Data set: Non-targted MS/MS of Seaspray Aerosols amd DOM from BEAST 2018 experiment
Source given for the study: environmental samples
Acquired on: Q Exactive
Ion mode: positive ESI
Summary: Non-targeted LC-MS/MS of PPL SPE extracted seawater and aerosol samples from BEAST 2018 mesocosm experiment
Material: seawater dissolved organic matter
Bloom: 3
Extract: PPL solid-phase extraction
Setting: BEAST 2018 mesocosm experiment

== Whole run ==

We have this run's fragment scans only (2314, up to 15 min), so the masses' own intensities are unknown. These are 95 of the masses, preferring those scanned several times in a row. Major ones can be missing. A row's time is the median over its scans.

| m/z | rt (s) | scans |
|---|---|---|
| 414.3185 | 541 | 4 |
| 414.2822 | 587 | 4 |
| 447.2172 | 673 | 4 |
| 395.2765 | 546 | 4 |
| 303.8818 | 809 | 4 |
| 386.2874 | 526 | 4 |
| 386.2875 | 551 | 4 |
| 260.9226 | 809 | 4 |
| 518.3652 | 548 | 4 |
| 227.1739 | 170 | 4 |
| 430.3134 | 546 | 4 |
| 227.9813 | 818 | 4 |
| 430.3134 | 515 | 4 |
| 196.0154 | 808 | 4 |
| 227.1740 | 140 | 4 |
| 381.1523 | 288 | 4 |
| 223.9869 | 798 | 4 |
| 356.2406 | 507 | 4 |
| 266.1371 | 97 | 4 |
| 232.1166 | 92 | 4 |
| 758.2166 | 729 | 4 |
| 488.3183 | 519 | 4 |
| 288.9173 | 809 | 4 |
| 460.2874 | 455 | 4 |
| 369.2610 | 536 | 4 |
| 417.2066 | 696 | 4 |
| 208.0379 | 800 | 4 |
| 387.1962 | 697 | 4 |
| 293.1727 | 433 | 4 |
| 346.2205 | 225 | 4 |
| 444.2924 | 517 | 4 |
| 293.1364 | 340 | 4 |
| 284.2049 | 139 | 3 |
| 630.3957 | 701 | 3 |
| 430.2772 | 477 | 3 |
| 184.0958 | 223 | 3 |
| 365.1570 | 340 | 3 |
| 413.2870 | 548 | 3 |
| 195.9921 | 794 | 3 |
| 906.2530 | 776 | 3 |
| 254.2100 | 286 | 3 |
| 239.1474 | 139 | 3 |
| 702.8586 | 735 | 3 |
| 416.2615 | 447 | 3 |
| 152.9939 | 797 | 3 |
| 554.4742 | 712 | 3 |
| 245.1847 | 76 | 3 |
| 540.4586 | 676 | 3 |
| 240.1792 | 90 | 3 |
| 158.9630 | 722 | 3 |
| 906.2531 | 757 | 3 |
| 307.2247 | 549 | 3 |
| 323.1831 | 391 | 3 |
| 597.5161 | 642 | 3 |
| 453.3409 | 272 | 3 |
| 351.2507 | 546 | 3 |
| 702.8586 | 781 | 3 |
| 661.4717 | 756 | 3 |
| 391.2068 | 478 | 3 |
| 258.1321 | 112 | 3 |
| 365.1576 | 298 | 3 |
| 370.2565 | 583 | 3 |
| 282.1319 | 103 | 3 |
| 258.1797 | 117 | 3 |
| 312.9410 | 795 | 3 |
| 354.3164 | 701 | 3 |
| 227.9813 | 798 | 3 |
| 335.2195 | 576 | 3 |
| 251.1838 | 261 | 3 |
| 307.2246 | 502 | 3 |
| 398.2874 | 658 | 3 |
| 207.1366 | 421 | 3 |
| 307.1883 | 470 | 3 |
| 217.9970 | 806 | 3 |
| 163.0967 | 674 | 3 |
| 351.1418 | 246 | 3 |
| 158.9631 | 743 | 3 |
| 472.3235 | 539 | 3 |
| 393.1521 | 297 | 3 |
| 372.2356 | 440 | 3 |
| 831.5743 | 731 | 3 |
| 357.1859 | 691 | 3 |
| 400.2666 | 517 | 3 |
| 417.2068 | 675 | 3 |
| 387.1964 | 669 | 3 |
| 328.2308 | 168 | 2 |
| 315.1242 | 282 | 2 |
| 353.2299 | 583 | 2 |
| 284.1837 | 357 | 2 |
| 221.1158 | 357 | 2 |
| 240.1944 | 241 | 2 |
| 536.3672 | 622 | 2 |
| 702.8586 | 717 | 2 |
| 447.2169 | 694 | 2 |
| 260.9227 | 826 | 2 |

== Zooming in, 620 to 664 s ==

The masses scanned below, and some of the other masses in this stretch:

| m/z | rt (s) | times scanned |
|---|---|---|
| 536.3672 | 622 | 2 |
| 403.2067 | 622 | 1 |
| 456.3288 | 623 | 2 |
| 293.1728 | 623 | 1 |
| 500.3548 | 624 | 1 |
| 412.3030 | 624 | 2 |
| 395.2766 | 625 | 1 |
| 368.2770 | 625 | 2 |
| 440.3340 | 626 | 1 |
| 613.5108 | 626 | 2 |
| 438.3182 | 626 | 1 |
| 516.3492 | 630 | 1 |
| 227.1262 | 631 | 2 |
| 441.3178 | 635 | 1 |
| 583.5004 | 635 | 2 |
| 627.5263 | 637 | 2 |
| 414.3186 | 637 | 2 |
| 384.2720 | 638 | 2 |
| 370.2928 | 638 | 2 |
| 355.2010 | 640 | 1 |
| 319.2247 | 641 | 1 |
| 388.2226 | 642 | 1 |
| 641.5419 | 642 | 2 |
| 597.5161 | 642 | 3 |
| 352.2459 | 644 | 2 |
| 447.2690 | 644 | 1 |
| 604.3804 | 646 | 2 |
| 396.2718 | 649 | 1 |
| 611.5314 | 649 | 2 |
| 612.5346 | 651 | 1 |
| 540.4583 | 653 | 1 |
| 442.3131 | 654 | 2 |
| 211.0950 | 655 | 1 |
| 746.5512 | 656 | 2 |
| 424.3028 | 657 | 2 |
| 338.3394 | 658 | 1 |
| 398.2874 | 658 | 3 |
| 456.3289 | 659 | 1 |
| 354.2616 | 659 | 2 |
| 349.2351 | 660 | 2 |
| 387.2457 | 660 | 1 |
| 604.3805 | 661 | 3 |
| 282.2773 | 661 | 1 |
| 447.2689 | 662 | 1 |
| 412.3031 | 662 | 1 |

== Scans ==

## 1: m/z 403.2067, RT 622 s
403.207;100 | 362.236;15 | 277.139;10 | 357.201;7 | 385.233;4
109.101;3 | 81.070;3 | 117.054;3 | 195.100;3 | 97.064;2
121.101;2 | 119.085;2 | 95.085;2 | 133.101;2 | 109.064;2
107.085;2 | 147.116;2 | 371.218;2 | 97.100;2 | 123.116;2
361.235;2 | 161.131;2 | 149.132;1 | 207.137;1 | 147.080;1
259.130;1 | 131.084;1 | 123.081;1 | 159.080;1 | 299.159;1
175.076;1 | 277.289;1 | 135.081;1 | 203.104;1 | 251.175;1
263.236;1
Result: Tentative composition C21H32NaO6+.
Peak formulas, by exact mass: 81.070 C6H9+ | 95.085 C7H11+ | 97.064 C6H9O+ | 97.100 C7H13+ | 107.085 C8H11+ | 109.064 C7H9O+ | 109.101 C8H13+ | 117.054 C5H9O3+ | 119.085 C9H11+ | 121.101 C9H13+ | 123.116 C9H15+ | 131.084 C10H11+ | 133.101 C10H13+ | 147.080 C10H11O+ | 147.116 C11H15+ | 149.132 C11H17+ | 159.080 C11H11O+ | 161.131 C12H17+ | 195.100 C11H15O3+ | 203.104 C13H15O2+ | 207.137 C13H19O2+ (loss of C8H13NaO4) | 263.236 C18H31O+ (loss of C3HNaO5) | 277.139 C14H22NaO4+ (loss of C7H10O2) | 357.201 C20H30NaO4+ (loss of CH2O2) | 403.207 C21H32NaO6+ (precursor)

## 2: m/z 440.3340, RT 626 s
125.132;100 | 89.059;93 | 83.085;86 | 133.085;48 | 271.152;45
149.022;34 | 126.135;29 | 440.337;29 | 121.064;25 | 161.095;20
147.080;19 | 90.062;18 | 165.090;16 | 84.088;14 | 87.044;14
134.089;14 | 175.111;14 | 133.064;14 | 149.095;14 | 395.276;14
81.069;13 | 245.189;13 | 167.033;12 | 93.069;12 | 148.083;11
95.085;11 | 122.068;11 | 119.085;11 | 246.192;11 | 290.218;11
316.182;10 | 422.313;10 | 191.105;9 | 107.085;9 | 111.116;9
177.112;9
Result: Tentative composition C25H46NO5+.
Peak formulas, by exact mass: 81.069 C6H9+ | 83.085 C6H11+ | 87.044 C4H7O2+ | 93.069 C7H9+ | 95.085 C7H11+ | 107.085 C8H11+ | 111.116 C8H15+ | 119.085 C9H11+ | 121.064 C8H9O+ | 125.132 C9H17+ | 133.064 C9H9O+ | 147.080 C10H11O+ | 149.022 C8H5O3+ | 149.095 C10H13O+ | 161.095 C11H13O+ | 165.090 C10H13O2+ | 167.033 C8H7O4+ | 175.111 C12H15O+ | 191.105 C12H15O2+ | 271.152 C14H23O5+ (loss of C11H23N) | 395.276 C23H39O5+ (loss of C2H7N) | 440.337 C25H46NO5+ (precursor)

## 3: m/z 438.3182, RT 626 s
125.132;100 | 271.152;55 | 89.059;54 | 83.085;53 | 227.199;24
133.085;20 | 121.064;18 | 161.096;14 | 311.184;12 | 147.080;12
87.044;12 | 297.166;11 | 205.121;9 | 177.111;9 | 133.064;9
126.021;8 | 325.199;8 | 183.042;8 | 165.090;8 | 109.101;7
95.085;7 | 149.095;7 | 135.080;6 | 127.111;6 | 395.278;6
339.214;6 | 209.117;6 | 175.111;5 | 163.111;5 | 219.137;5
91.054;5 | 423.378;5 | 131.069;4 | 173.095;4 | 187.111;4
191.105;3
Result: Tentative composition C25H44NO5+.
Peak formulas, by exact mass: 83.085 C6H11+ | 87.044 C4H7O2+ | 91.054 C7H7+ | 95.085 C7H11+ | 109.101 C8H13+ | 121.064 C8H9O+ | 125.132 C9H17+ | 127.111 C8H15O+ | 131.069 C6H11O3+ | 133.064 C9H9O+ | 135.080 C9H11O+ | 147.080 C10H11O+ | 149.095 C10H13O+ | 161.096 C11H13O+ | 163.111 C11H15O+ | 165.090 C10H13O2+ | 175.111 C12H15O+ | 205.121 C13H17O2+ | 209.117 C12H17O3+ | 219.137 C14H19O2+ | 227.199 C14H27O2+ | 271.152 C14H23O5+ (loss of C11H21N) | 325.199 C18H29O5+ (loss of C7H15N) | 339.214 C19H31O5+ (loss of C6H13N)

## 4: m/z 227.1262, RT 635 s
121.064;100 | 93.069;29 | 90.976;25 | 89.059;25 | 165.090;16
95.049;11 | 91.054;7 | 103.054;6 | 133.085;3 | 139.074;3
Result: Tentatively 2-[2-(2-phenoxyethoxy)ethoxy]ethanol, OCCOCCOCCOc1ccccc1 (C12H18O4, [M+H]+). Likely class: Phenol ethers.
Peak formulas, by exact mass: 89.059 C4H9O2+ (loss of C8H10O2) | 91.054 C7H7+ (loss of C5H12O4) | 93.069 C7H9+ (loss of C5H10O4) | 95.049 C6H7O+ (loss of C6H12O3) | 103.054 C8H7+ | 121.064 C8H9O+ (loss of C4H10O3) | 165.090 C10H13O2+ (loss of C2H6O2)
Candidates for C12H18O4 [M+H]+, with the chance of each: 2-[2-(2-phenoxyethoxy)ethoxy]ethanol, OCCOCCOCCOc1ccccc1: 0.63 | none of these: 0.37

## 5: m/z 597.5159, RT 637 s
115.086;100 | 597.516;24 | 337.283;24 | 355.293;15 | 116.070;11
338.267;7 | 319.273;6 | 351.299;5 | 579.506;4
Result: Likely formula C35H68N2O5 ([M+H]+, ion C35H69N2O5+). Likely class: Carboxylic acids and derivatives.
Peak formulas, by exact mass: 115.086 C5H11N2O+ | 116.070 C5H10NO2+ | 319.273 C20H35N2O+ | 337.283 C20H37N2O2+ | 338.267 C20H36NO3+ | 351.299 C21H39N2O2+ | 355.293 C20H39N2O3+ | 597.516 C35H69N2O5+ (precursor)
Candidates for C35H68N2O5 [M+H]+, with the chance of each: CCCCCCCCCCCCC(CC(=O)NC(CCCN)C(=O)O)OC(=O)CCCCCCCCCCCC(C)C (in silico): 0.07 | CC(C)CCCCCCCCCCCC(=O)OC(CCCCCCCCCC(C)C)CC(=O)NC(CCCN)C(=O)O (in silico): 0.05 | none of these: 0.88

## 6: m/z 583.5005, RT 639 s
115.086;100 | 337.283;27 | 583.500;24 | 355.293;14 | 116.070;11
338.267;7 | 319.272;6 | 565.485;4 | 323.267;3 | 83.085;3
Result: Likely formula C34H66N2O5 ([M+H]+, ion C34H67N2O5+). Likely class: Carboxylic acids and derivatives.
Peak formulas, by exact mass: 115.086 C5H11N2O+ | 116.070 C5H10NO2+ | 319.272 C20H35N2O+ | 337.283 C20H37N2O2+ | 338.267 C20H36NO3+ | 355.293 C20H39N2O3+ | 583.500 C34H67N2O5+ (precursor)
Candidates for C34H66N2O5 [M+H]+, with the chance of each: CCCCCCCCCCCCCC(=O)OC(CCCCCCCCCCCC)CC(=O)NC(CCCN)C(=O)O (in silico): 0.08 | 5-amino-2-(8-tridecanoyloxyhexadecanoylamino)pentanoic acid, CCCCCCCCCCCCC(=O)OC(CCCCCCCC)CCCCCCC(=O)NC(CCCN)C(=O)O: 0.04 | 5-amino-2-(9-dodecanoyloxyheptadecanoylamino)pentanoic acid, CCCCCCCCCCCC(=O)OC(CCCCCCCC)CCCCCCCC(=O)NC(CCCN)C(=O)O: 0.04 | none of these: 0.84

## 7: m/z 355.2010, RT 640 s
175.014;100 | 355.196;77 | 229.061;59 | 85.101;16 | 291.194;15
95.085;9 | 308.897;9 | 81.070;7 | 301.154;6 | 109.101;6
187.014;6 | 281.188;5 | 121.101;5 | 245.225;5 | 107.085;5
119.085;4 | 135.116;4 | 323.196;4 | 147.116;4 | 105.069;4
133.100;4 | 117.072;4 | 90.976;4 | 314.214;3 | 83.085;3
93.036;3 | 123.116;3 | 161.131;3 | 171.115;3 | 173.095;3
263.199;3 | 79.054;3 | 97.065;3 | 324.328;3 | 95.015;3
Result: Likely formula C19H31O4P ([M+H]+, ion C19H32O4P+).
Peak formulas, by exact mass: 81.070 C6H9+ | 85.101 C6H13+ | 95.085 C7H11+ | 105.069 C8H9+ | 107.085 C8H11+ | 109.101 C8H13+ | 119.085 C9H11+ | 121.101 C9H13+ | 135.116 C10H15+ | 147.116 C11H15+ | 175.014 C6H8O4P+ (loss of C13H24) | 187.014 C7H8O4P+ (loss of C12H24) | 229.061 C10H14O4P+ (loss of C9H18) | 245.225 C18H29+ (loss of CH3O4P) | 301.154 C15H26O4P+ (loss of C4H6)

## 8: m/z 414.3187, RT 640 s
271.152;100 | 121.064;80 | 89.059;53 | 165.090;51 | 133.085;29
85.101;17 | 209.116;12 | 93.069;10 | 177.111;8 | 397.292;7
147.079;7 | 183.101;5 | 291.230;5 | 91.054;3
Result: Likely formula C23H40O5 ([M+NH4]+, ion C23H44NO5+).
Peak formulas, by exact mass: 85.101 C6H13+ | 93.069 C7H9+ | 121.064 C8H9O+ | 147.079 C10H11O+ | 165.090 C10H13O2+ | 183.101 C10H15O3+ | 209.116 C12H17O3+ | 271.152 C14H23O5+ (loss of C9H21N) | 397.292 C23H41O5+ (loss of NH3)

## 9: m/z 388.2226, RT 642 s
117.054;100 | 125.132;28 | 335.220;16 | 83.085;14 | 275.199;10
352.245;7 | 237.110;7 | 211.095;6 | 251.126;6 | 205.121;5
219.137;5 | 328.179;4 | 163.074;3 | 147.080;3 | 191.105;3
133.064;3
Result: Low-mass fragments fit 125.132 C9H17+, 117.054 C5H9O3+, 83.085 C6H11+. No confident formula. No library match.

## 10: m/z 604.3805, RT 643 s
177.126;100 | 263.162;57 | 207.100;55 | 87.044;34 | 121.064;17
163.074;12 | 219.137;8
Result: Likely Cc1cc(CCC(=O)OCCOCCOCCOC(=O)CCc2cc(C)c(O)c(C(C)(C)C)c2)cc(C(C)(C)C)c1O (C34H50O8, [M+NH4]+).
Peak formulas, by exact mass: 87.044 C4H7O2+ | 121.064 C8H9O+ | 163.074 C10H11O2+ | 177.126 C12H17O+ from *Cc1cc(C)c(O)c(C(C)(C)C)c1 | 207.100 C12H15O3+ | 219.137 C14H19O2+ from *C(=O)CCc1cc(C)c(O)c(C(C)(C)C)c1 | 263.162 C16H23O3+ from *CCOC(=O)CCc1cc(C)c(O)c(C(C)(C)C)c1
Candidates for C34H50O8 [M+NH4]+, with the chance of each: Cc1cc(CCC(=O)OCCOCCOCCOC(=O)CCc2cc(C)c(O)c(C(C)(C)C)c2)cc(C(C)(C)C)c1O: 0.85 | none of these: 0.15

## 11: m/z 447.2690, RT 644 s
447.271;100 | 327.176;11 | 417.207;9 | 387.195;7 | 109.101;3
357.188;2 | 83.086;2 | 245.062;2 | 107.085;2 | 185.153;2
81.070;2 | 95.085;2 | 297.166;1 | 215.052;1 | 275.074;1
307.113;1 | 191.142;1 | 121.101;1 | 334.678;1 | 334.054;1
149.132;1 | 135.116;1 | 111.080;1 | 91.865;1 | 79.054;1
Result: Tentative composition C24H40NaO6+. Another ion of the same compound would help confirm this.
Peak formulas, by exact mass: 79.054 C6H7+ | 81.070 C6H9+ | 83.086 C6H11+ | 95.085 C7H11+ | 107.085 C8H11+ | 109.101 C8H13+ | 111.080 C7H11O+ | 121.101 C9H13+ | 135.116 C10H15+ | 149.132 C11H17+ | 185.153 C11H21O2+ | 191.142 C13H19O+ | 297.166 C14H26NaO5+ (loss of C10H14O) | 307.113 C14H20NaO6+ (loss of C10H20) | 327.176 C15H28NaO6+ (loss of C9H12) | 447.271 C24H40NaO6+ (precursor)

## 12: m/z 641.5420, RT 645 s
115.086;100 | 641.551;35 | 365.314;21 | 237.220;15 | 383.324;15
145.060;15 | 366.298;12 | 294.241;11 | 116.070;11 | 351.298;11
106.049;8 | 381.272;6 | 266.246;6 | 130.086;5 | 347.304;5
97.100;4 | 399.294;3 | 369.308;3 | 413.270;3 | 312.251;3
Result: Likely formula C37H72N2O6 ([M+H]+, ion C37H73N2O6+). This scan alone may not settle the call.
Peak formulas, by exact mass: 97.100 C7H13+ | 106.049 C3H8NO3+ | 115.086 C5H11N2O+ | 116.070 C5H10NO2+ | 130.086 C6H12NO2+ | 145.060 C5H9N2O3+ | 237.220 C16H29O+ | 266.246 C17H32NO+ | 294.241 C18H32NO2+ | 347.304 C22H39N2O+ | 351.298 C21H39N2O2+ | 365.314 C22H41N2O2+ | 366.298 C22H40NO3+ | 383.324 C22H43N2O3+
Candidates for C37H72N2O6 [M+H]+, with the chance of each: CC(C)CCCCCCCCCCCC(CC(=O)NC(CCCN)C(=O)O)OC(=O)CC(O)CCCCCCCCCC(C)C (in silico): 0.10 | CC(C)CCCCCCCCCCCC(O)CC(=O)NC(CCCN)C(=O)OC(CCCCCCCCCC(C)C)CC(=O)O (in silico): 0.03 | none of these: 0.87

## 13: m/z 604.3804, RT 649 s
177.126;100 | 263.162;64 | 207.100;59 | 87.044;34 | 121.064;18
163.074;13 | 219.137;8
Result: Likely Cc1cc(CCC(=O)OCCOCCOCCOC(=O)CCc2cc(C)c(O)c(C(C)(C)C)c2)cc(C(C)(C)C)c1O (C34H50O8, [M+NH4]+).
Peak formulas, by exact mass: 87.044 C4H7O2+ | 121.064 C8H9O+ | 163.074 C10H11O2+ | 177.126 C12H17O+ from *Cc1cc(C)c(O)c(C(C)(C)C)c1 | 207.100 C12H15O3+ | 219.137 C14H19O2+ from *C(=O)CCc1cc(C)c(O)c(C(C)(C)C)c1 | 263.162 C16H23O3+ from *CCOC(=O)CCc1cc(C)c(O)c(C(C)(C)C)c1
Candidates for C34H50O8 [M+NH4]+, with the chance of each: Cc1cc(CCC(=O)OCCOCCOCCOC(=O)CCc2cc(C)c(O)c(C(C)(C)C)c2)cc(C(C)(C)C)c1O: 0.85 | none of these: 0.15

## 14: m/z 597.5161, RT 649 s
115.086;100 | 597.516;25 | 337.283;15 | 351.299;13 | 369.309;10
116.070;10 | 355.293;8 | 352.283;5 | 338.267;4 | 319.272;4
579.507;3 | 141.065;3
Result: Likely formula C35H68N2O5 ([M+H]+, ion C35H69N2O5+).
Peak formulas, by exact mass: 115.086 C5H11N2O+ | 116.070 C5H10NO2+ | 337.283 C20H37N2O2+ | 338.267 C20H36NO3+ | 351.299 C21H39N2O2+ | 352.283 C21H38NO3+ | 355.293 C20H39N2O3+ | 369.309 C21H41N2O3+ | 597.516 C35H69N2O5+ (precursor)
Candidates for C35H68N2O5 [M+H]+, with the chance of each: CCCCCCCCCCCCC(CC(=O)NC(CCCN)C(=O)O)OC(=O)CCCCCCCCCCCC(C)C (in silico): 0.10 | CC(C)CCCCCCCCCCCC(=O)OC(CCCCCCCCCC(C)C)CC(=O)NC(CCCN)C(=O)O (in silico): 0.05 | CCCCCCCCCCCCCCC(=O)OC(CCCCCCC)CCCCCCC(=O)NC(CCCN)C(=O)O: 0.03 | 5-amino-2-(9-undecanoyloxynonadecanoylamino)pentanoic acid, CCCCCCCCCCC(=O)OC(CCCCCCCCCC)CCCCCCCC(=O)NC(CCCN)C(=O)O: 0.03 | none of these: 0.79

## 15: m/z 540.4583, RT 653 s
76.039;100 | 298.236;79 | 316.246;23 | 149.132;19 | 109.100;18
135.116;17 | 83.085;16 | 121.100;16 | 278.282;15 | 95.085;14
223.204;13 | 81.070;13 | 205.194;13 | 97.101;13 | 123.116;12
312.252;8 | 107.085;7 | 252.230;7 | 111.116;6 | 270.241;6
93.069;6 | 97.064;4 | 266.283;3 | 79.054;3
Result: [M+H]+ of C32H61NO5; a weak lead is CC(C)CCCCCCCCCCCC(=O)OC(CCCCCCCCCC(C)C)CC(=O)NCC(=O)O or something close to it.
Peak formulas, by exact mass: 76.039 C2H6NO2+ | 81.070 C6H9+ | 83.085 C6H11+ | 93.069 C7H9+ | 95.085 C7H11+ | 97.064 C6H9O+ | 97.101 C7H13+ | 107.085 C8H11+ | 109.100 C8H13+ | 111.116 C8H15+ | 121.100 C9H13+ | 123.116 C9H15+ | 135.116 C10H15+ | 149.132 C11H17+ | 205.194 C15H25+ | 223.204 C15H27O+ | 252.230 C16H30NO+ | 270.241 C16H32NO2+ | 278.282 C19H36N+ | 298.236 C17H32NO3+ | 316.246 C17H34NO4+
Candidates for C32H61NO5 [M+H]+, with the chance of each: CC(C)CCCCCCCCCCCC(=O)OC(CCCCCCCCCC(C)C)CC(=O)NCC(=O)O: 0.36 | 2-(8-pentadecanoyloxypentadecanoylamino)acetic acid, CCCCCCCCCCCCCCC(=O)OC(CCCCCCC)CCCCCCC(=O)NCC(=O)O: 0.06 | CC(C)CCCCCCCCCCC(=O)OC(CCCCCCCCCCC(C)C)CC(=O)NCC(=O)O: 0.04 | none of these: 0.54

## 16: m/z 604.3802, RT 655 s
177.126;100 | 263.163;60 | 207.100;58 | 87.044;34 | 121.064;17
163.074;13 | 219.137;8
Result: Likely Cc1cc(CCC(=O)OCCOCCOCCOC(=O)CCc2cc(C)c(O)c(C(C)(C)C)c2)cc(C(C)(C)C)c1O (C34H50O8, [M+NH4]+). Likely class: Benzene and substituted derivatives.
Peak formulas, by exact mass: 87.044 C4H7O2+ | 121.064 C8H9O+ | 163.074 C10H11O2+ | 177.126 C12H17O+ from *Cc1cc(C)c(O)c(C(C)(C)C)c1 | 207.100 C12H15O3+ | 219.137 C14H19O2+ from *C(=O)CCc1cc(C)c(O)c(C(C)(C)C)c1 | 263.163 C16H23O3+ from *CCOC(=O)CCc1cc(C)c(O)c(C(C)(C)C)c1
Candidates for C34H50O8 [M+NH4]+, with the chance of each: Cc1cc(CCC(=O)OCCOCCOCCOC(=O)CCc2cc(C)c(O)c(C(C)(C)C)c2)cc(C(C)(C)C)c1O: 0.85 | none of these: 0.15

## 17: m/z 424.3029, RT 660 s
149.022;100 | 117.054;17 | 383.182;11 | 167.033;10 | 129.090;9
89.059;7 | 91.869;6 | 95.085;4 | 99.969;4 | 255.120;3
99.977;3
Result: Likely formula C24H38O5 ([M+NH4]+, ion C24H42NO5+).
Peak formulas, by exact mass: 95.085 C7H11+ | 117.054 C5H9O3+ | 129.090 C7H13O2+ | 149.022 C8H5O3+ | 167.033 C8H7O4+

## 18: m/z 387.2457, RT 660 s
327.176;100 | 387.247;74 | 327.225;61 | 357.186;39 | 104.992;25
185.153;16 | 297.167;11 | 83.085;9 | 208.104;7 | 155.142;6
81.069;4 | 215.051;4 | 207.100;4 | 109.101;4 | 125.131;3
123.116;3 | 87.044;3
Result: Neutral losses: C2H4O2 to 327.225. Low-mass fragments fit 155.142 C10H19O+, 83.085 C6H11+. No confident formula. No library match.

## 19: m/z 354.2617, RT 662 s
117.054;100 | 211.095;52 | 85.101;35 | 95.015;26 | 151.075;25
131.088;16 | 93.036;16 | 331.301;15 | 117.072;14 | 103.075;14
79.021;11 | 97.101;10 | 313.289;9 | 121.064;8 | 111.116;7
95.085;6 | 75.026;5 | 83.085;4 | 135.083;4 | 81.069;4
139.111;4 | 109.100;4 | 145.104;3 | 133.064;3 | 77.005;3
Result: Likely formula C20H32O4 ([M+NH4]+, ion C20H36NO4+).
Peak formulas, by exact mass: 81.069 C6H9+ | 83.085 C6H11+ | 85.101 C6H13+ | 95.085 C7H11+ | 97.101 C7H13+ | 103.075 C5H11O2+ | 111.116 C8H15+ | 117.054 C5H9O3+ | 121.064 C8H9O+ | 139.111 C9H15O+ | 151.075 C9H11O2+ | 211.095 C11H15O4+ (loss of C9H21N)

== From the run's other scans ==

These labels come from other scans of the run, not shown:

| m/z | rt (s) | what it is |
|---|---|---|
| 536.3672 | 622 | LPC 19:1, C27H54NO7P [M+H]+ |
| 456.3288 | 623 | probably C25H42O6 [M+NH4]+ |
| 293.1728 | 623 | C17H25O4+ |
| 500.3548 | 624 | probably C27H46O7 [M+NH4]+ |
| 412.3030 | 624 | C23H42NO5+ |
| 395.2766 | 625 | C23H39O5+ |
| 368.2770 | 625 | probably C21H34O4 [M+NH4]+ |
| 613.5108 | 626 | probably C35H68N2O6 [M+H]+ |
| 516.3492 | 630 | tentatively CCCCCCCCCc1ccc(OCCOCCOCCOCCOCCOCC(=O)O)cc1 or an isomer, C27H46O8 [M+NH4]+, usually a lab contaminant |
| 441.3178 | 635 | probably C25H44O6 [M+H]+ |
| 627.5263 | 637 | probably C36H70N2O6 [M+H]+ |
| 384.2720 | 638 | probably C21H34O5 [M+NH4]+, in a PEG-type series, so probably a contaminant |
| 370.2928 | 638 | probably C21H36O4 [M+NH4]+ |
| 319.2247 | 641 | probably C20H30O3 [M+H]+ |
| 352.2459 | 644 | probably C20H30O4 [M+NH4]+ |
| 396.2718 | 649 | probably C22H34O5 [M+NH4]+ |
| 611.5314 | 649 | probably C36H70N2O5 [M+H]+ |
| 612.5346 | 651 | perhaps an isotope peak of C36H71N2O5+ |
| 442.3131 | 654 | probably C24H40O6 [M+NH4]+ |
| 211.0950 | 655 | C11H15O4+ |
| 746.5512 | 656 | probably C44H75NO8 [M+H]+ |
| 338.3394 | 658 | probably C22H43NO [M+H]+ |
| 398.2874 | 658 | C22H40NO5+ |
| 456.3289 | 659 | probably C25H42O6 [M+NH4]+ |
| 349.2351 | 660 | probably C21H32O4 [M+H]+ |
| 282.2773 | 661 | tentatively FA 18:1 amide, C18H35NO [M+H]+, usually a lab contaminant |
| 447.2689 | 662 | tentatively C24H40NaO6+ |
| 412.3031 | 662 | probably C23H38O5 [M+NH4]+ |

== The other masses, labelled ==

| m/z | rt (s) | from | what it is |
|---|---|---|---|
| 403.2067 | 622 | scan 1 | tentatively C21H32NaO6+ |
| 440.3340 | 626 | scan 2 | tentatively C25H46NO5+ |
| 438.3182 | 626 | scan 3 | tentatively C25H44NO5+ |
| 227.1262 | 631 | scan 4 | tentatively 2-[2-(2-phenoxyethoxy)ethoxy]ethanol, C12H18O4 [M+H]+, usually a lab contaminant |
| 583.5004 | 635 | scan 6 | probably C34H66N2O5 [M+H]+ |
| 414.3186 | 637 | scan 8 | probably C23H40O5 [M+NH4]+ |
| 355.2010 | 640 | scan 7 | probably C19H31O4P [M+H]+ |
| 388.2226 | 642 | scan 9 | unknown |
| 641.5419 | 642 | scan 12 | probably C37H72N2O6 [M+H]+ |
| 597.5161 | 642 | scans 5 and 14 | probably C35H68N2O5 [M+H]+ |
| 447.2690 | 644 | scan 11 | tentatively C24H40NaO6+ |
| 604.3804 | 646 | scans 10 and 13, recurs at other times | likely Cc1cc(CCC(=O)OCCOCCOCCOC(=O)CCc2cc(C)c(O)c(C(C)(C)C)c2)cc(C(C)(C)C)c1O, C34H50O8 [M+NH4]+, usually a lab contaminant (perhaps background, or a peak's tail) |
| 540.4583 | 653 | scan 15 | tentatively CC(C)CCCCCCCCCCCC(=O)OC(CCCCCCCCCC(C)C)CC(=O)NCC(=O)O or an isomer, C32H61NO5 [M+H]+ |
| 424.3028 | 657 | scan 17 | probably C24H38O5 [M+NH4]+ |
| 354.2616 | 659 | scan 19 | probably C20H32O4 [M+NH4]+ |
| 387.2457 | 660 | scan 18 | unknown |
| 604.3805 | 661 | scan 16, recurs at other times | likely Cc1cc(CCC(=O)OCCOCCOCCOC(=O)CCc2cc(C)c(O)c(C(C)(C)C)c2)cc(C(C)(C)C)c1O, C34H50O8 [M+NH4]+, usually a lab contaminant (perhaps background, or a peak's tail) |